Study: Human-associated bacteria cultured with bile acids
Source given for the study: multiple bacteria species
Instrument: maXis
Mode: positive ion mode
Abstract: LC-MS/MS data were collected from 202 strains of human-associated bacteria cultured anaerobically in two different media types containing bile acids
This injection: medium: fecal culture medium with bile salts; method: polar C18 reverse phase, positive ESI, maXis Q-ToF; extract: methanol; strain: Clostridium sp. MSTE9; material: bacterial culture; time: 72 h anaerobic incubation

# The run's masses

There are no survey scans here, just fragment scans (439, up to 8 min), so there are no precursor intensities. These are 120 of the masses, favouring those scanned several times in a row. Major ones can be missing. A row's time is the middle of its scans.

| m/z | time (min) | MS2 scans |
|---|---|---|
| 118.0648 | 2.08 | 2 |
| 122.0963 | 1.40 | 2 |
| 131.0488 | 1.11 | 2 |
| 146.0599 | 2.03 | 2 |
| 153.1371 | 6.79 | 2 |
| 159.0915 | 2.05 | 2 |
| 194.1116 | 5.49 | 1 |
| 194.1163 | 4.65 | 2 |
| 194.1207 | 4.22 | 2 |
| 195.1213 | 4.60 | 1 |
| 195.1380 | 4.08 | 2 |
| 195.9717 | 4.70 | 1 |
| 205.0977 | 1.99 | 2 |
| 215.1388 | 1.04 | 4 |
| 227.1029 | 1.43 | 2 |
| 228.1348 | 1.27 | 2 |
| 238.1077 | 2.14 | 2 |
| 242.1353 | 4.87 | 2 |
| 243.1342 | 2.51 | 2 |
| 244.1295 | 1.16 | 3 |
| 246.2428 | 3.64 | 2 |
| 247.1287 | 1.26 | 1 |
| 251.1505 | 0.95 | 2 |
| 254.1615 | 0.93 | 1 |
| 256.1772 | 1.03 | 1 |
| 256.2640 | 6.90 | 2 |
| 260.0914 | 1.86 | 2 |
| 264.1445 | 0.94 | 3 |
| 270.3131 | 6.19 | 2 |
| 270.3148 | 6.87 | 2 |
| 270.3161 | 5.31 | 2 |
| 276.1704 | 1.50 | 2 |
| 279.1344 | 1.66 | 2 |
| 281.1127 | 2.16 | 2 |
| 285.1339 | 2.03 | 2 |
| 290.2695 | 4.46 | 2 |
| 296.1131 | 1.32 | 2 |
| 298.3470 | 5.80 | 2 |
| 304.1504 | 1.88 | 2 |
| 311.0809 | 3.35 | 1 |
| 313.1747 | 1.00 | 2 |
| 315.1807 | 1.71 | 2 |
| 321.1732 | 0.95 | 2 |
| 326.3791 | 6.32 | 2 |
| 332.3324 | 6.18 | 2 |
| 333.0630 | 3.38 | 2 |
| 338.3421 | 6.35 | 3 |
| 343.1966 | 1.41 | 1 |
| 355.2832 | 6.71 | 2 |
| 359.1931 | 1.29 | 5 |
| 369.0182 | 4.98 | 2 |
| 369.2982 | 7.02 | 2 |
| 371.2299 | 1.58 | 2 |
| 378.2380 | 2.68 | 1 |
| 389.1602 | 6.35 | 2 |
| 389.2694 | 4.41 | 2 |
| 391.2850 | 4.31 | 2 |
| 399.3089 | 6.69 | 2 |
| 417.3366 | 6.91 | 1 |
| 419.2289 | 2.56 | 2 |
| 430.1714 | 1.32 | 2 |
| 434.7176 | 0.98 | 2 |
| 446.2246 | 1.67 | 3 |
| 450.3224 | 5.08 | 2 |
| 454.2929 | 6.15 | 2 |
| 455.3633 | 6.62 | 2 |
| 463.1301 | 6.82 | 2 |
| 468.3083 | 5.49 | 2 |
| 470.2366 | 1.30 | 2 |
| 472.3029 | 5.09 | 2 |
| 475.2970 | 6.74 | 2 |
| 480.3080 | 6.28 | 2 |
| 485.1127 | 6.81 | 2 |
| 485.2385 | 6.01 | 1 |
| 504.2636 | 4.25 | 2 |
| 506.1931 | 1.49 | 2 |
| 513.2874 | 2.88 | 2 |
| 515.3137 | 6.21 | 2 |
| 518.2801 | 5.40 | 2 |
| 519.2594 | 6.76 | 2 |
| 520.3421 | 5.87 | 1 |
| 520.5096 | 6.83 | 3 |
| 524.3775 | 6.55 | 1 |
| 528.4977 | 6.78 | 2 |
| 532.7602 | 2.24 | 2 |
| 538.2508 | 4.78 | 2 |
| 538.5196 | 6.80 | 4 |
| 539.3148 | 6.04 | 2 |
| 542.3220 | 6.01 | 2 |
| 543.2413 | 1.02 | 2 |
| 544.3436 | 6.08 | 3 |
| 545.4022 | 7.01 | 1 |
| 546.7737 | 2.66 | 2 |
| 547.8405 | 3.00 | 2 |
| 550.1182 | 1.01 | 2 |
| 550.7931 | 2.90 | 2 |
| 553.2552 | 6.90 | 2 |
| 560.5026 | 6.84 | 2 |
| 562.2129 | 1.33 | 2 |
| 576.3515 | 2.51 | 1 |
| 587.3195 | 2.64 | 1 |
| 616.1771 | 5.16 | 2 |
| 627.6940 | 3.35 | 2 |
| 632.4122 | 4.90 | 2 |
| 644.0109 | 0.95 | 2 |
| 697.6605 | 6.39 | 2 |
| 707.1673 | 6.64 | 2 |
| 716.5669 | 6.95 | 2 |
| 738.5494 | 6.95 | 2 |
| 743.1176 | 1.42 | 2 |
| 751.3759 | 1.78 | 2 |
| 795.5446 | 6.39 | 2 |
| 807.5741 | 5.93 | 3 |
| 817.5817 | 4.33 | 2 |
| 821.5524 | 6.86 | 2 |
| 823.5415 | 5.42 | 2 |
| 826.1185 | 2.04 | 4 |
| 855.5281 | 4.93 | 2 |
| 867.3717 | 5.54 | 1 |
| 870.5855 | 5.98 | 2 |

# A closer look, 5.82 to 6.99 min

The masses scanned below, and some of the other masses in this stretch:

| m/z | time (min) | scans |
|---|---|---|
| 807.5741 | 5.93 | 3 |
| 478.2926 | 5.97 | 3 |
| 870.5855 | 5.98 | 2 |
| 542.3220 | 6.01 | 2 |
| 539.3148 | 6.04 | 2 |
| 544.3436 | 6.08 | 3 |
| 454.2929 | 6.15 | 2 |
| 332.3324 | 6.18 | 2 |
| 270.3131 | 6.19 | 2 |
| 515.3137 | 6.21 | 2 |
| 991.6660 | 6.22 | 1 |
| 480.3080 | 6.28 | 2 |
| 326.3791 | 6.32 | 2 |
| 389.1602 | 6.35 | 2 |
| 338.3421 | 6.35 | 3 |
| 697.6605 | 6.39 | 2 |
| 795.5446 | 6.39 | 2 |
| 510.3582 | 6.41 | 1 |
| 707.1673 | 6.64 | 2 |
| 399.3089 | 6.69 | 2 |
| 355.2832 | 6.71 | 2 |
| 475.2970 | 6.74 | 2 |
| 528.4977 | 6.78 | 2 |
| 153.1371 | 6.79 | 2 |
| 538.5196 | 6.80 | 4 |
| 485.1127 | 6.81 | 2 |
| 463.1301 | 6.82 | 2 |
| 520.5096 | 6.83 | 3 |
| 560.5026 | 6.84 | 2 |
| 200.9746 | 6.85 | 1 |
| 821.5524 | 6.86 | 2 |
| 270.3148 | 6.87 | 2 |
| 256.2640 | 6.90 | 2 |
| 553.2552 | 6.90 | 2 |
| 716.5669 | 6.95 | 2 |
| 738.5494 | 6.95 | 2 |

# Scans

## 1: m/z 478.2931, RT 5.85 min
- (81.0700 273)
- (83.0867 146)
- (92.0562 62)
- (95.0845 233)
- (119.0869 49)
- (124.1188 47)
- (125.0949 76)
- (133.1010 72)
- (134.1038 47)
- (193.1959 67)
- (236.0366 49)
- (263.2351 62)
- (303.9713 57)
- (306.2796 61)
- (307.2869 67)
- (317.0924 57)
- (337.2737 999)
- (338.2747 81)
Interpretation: [M+H]+ of LPE 18:2, C23H44NO7P (rule-based lipid annotation).
Fragment ions:
81.0700 C6H9+
95.0845 C7H11+
133.1010 C10H13+
193.1959 C14H25+
306.2796 C20H36NO+ loss of C3H9O6P
337.2737 C21H37O3+ loss of C2H8NO4P

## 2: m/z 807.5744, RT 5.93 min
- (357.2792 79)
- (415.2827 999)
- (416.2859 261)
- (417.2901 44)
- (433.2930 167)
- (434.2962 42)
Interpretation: The ion is C48H80NaO8+. Class: Steroids and steroid derivatives.
Fragment ions:
357.2792 C24H37O2+

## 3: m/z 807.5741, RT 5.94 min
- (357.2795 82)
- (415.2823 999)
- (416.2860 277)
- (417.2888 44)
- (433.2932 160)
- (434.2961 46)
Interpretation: The ion is C48H80NaO8+.
Fragment ions:
357.2795 C24H37O2+

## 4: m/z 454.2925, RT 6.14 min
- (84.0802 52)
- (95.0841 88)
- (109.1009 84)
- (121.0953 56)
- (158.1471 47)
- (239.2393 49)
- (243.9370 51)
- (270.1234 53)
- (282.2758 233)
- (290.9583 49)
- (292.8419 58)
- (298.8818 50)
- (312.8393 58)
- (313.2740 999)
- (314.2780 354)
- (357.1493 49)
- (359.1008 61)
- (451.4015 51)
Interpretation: LPE 16:0, C21H44NO7P, [M+H]+; lysophosphatidylethanolamine by its class-specific fragments.
Fragment ions:
84.0802 C5H10N+
109.1009 C8H13+
313.2740 C19H37O3+ loss of C2H8NO4P

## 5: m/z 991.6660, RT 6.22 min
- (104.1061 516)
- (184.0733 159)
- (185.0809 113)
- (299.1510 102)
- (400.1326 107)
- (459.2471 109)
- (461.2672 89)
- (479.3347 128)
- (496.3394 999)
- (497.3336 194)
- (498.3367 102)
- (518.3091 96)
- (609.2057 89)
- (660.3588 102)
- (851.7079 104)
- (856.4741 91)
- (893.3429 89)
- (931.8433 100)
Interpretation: The ion is C48H101N2O14P2+. A better scan would help confirm this.
Fragment ions:
104.1061 C5H14NO+
184.0733 C5H15NO4P+
185.0809 C9H13O4+
299.1510 C14H24N2O3P+
498.3367 C34H44NO2+

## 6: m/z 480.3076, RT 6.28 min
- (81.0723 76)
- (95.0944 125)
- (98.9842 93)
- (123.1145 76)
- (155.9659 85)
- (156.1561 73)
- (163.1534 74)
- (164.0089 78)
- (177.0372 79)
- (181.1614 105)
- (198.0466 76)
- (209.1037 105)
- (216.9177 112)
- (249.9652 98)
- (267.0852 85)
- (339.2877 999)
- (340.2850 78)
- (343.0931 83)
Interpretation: Fragments are those of a lysophosphatidylethanolamine. Mass fits LPE 18:1, C23H46NO7P, as [M+H]+. Double-bond position and branching are not determined.
Fragment ions:
98.9842 H4O4P+
209.1037 C11H15NO3+•
339.2877 C21H39O3+ loss of C2H8NO4P
340.2850 C20H38NO3+ loss of C3H9O4P

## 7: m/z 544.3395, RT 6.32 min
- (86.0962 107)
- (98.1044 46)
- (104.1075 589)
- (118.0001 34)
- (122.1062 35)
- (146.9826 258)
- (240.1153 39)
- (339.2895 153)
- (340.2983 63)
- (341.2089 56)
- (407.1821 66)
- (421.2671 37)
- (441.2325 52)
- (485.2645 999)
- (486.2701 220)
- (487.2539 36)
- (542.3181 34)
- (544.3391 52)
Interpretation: C26H52NO7P, [M+Na]+: LPC 18:1 or an isomer (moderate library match).
Fragment ions:
86.0962 C5H12N+
104.1075 C5H14NO+
146.9826 C2H5NaO4P+
339.2895 C21H39O3+
485.2645 C23H43NaO7P+ loss of C3H9N
544.3391 C26H52NNaO7P+ (precursor)

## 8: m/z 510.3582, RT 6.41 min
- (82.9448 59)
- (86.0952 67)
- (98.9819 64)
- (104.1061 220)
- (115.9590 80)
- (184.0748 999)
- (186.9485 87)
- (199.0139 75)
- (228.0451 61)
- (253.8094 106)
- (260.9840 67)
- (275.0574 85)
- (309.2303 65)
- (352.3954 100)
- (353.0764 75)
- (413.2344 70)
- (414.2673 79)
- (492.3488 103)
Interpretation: Losses from the precursor: H2O to 492.3488. By mass alone: 104.1061 C5H14NO+. Commonly read as 104.1061 (choline), though other structures fit.

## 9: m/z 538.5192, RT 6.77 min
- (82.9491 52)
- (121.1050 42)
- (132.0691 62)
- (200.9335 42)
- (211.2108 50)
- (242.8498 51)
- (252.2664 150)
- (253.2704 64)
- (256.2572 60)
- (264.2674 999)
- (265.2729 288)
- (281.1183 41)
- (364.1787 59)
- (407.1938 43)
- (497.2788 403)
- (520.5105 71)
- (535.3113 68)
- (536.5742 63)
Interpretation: [M+H]+ of Cer 18:1;O2/16:0, C34H67NO3 (rule-based lipid annotation).
Fragment ions:
264.2674 C18H34N+
520.5105 C34H66NO2+ loss of H2O

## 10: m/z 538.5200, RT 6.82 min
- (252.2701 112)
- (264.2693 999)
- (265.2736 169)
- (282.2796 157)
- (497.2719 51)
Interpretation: Fragments are those of a ceramide. Mass fits Cer 18:1;O2/16:0, C34H67NO3, as [M+H]+. Double-bond positions are not determined.
Fragment ions:
264.2693 C18H34N+
282.2796 C18H36NO+

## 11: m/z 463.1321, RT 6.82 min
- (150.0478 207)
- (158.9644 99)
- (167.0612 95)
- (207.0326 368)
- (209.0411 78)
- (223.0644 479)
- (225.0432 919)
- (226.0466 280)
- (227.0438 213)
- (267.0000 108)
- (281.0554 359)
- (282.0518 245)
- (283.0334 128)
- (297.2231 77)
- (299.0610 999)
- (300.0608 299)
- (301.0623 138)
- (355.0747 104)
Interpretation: Reads as siloxane background ion.

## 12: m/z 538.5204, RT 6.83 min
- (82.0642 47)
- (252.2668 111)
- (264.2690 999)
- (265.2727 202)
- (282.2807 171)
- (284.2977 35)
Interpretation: Lipid: Cer 18:1;O2/16:0 (C34H67NO3, [M+H]+).
Fragment ions:
82.0642 C5H8N+
264.2690 C18H34N+

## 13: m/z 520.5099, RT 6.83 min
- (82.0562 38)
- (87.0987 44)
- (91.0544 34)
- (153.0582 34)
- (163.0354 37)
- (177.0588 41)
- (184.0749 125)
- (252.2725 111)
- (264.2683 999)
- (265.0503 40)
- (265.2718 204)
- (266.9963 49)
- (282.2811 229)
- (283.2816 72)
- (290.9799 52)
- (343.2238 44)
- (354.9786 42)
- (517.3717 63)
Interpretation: Elutes with scan 9, and the two masses fit one molecule, C34H67NO3, as [M+H]+ there and [M+H-H2O]+ here. Lipid: Cer 18:1;O2/16:0 (C34H67NO3, [M+H-H2O]+).
Fragment ions:
264.2683 C18H34N+

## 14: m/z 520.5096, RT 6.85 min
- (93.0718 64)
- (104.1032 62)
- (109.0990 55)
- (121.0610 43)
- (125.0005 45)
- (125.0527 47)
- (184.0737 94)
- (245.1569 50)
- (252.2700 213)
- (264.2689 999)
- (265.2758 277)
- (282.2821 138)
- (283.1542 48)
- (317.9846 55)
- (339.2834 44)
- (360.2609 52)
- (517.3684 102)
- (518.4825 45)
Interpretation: Comes out with scan 9, and together they fit one molecule, C34H67NO3, as [M+H]+ there and [M+H-H2O]+ here. Cer 18:1;O2/16:0, C34H67NO3, [M+H-H2O]+; ceramide by its class-specific fragments.
Fragment ions:
264.2689 C18H34N+

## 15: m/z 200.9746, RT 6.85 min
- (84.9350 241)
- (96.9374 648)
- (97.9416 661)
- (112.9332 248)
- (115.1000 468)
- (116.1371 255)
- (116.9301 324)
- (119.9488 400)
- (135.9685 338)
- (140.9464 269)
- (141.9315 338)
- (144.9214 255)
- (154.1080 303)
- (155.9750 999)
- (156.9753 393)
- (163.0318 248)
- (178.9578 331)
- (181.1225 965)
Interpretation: Reads as inorganic or metal-containing ion.

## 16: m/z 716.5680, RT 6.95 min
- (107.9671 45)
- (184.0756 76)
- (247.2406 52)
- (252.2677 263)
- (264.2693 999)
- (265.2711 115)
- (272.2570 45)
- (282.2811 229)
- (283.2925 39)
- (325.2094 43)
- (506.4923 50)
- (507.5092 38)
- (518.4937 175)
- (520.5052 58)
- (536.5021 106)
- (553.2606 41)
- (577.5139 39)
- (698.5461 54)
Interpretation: C40H77NO9, [M+H]+: HexCer 34:1;O3 or an isomer (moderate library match).
Fragment ions:
184.0756 C12H10NO+
252.2677 C17H34N+
264.2693 C18H34N+
272.2570 C16H34NO2+
506.4923 C33H64NO2+
536.5021 C34H66NO3+ loss of C6H12O6

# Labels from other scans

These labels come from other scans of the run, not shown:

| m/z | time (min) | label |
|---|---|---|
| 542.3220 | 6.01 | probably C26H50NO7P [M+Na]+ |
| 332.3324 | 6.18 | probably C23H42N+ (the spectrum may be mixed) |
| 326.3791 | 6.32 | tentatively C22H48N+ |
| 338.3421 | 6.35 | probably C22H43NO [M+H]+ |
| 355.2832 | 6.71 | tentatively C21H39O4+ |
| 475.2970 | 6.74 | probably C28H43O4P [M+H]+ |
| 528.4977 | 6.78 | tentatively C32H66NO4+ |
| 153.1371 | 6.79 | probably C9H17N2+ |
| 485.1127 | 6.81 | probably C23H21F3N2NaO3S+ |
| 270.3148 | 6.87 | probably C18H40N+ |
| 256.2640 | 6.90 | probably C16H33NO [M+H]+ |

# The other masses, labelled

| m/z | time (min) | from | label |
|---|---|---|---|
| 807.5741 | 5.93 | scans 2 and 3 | C48H80NaO8+ |
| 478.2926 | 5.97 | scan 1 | LPE 18:2, C23H44NO7P [M+H]+ |
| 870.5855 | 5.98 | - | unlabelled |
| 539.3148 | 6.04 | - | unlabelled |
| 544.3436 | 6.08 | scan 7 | tentatively LPC 18:1 or an isomer, C26H52NO7P [M+Na]+ |
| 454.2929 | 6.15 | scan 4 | LPE 16:0, C21H44NO7P [M+H]+ |
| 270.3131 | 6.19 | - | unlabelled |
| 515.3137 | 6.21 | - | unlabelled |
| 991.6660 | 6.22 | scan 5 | probably C48H101N2O14P2+ |
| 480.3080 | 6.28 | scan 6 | LPE 18:1, C23H46NO7P [M+H]+ |
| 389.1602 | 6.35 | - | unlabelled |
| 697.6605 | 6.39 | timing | probably [2M+Na]+ of the molecule that gives 338.3421 (C22H43NO) |
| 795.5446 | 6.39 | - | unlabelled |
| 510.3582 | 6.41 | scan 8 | unlabelled |
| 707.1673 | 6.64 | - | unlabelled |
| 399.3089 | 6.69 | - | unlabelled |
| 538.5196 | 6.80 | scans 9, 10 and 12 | Cer 18:1;O2/16:0, C34H67NO3 [M+H]+ |
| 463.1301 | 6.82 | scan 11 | probably a siloxane background ion |
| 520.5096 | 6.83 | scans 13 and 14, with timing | probably [M+H-H2O]+ of the molecule that gives 538.5196 (Cer 18:1;O2/16:0) |
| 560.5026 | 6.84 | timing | probably [M+Na]+ of the molecule that gives 538.5196 (Cer 18:1;O2/16:0) |
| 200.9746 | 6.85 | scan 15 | probably an inorganic or metal-containing ion |
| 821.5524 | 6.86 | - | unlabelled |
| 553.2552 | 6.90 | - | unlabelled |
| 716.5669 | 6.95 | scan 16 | tentatively HexCer 34:1;O3 or an isomer, C40H77NO9 [M+H]+ |
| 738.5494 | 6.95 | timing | probably [M+Na]+ of the molecule that gives 716.5669 (tentatively HexCer 34:1;O3 or an isomer) |

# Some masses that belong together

- At 6.35 min, 2 masses probably come from one molecule, C22H43NO: 338.3421 [M+H]+ and 697.6605 [2M+Na]+.
- At 6.80 min, 3 masses probably come from one molecule, Cer 18:1;O2/16:0 (C34H67NO3): 538.5196 [M+H]+, 560.5026 [M+Na]+ and 520.5096 [M+H-H2O]+.
- At 6.95 min, 2 masses probably come from one molecule, tentatively HexCer 34:1;O3 or an isomer (C40H77NO9): 716.5669 [M+H]+ and 738.5494 [M+Na]+.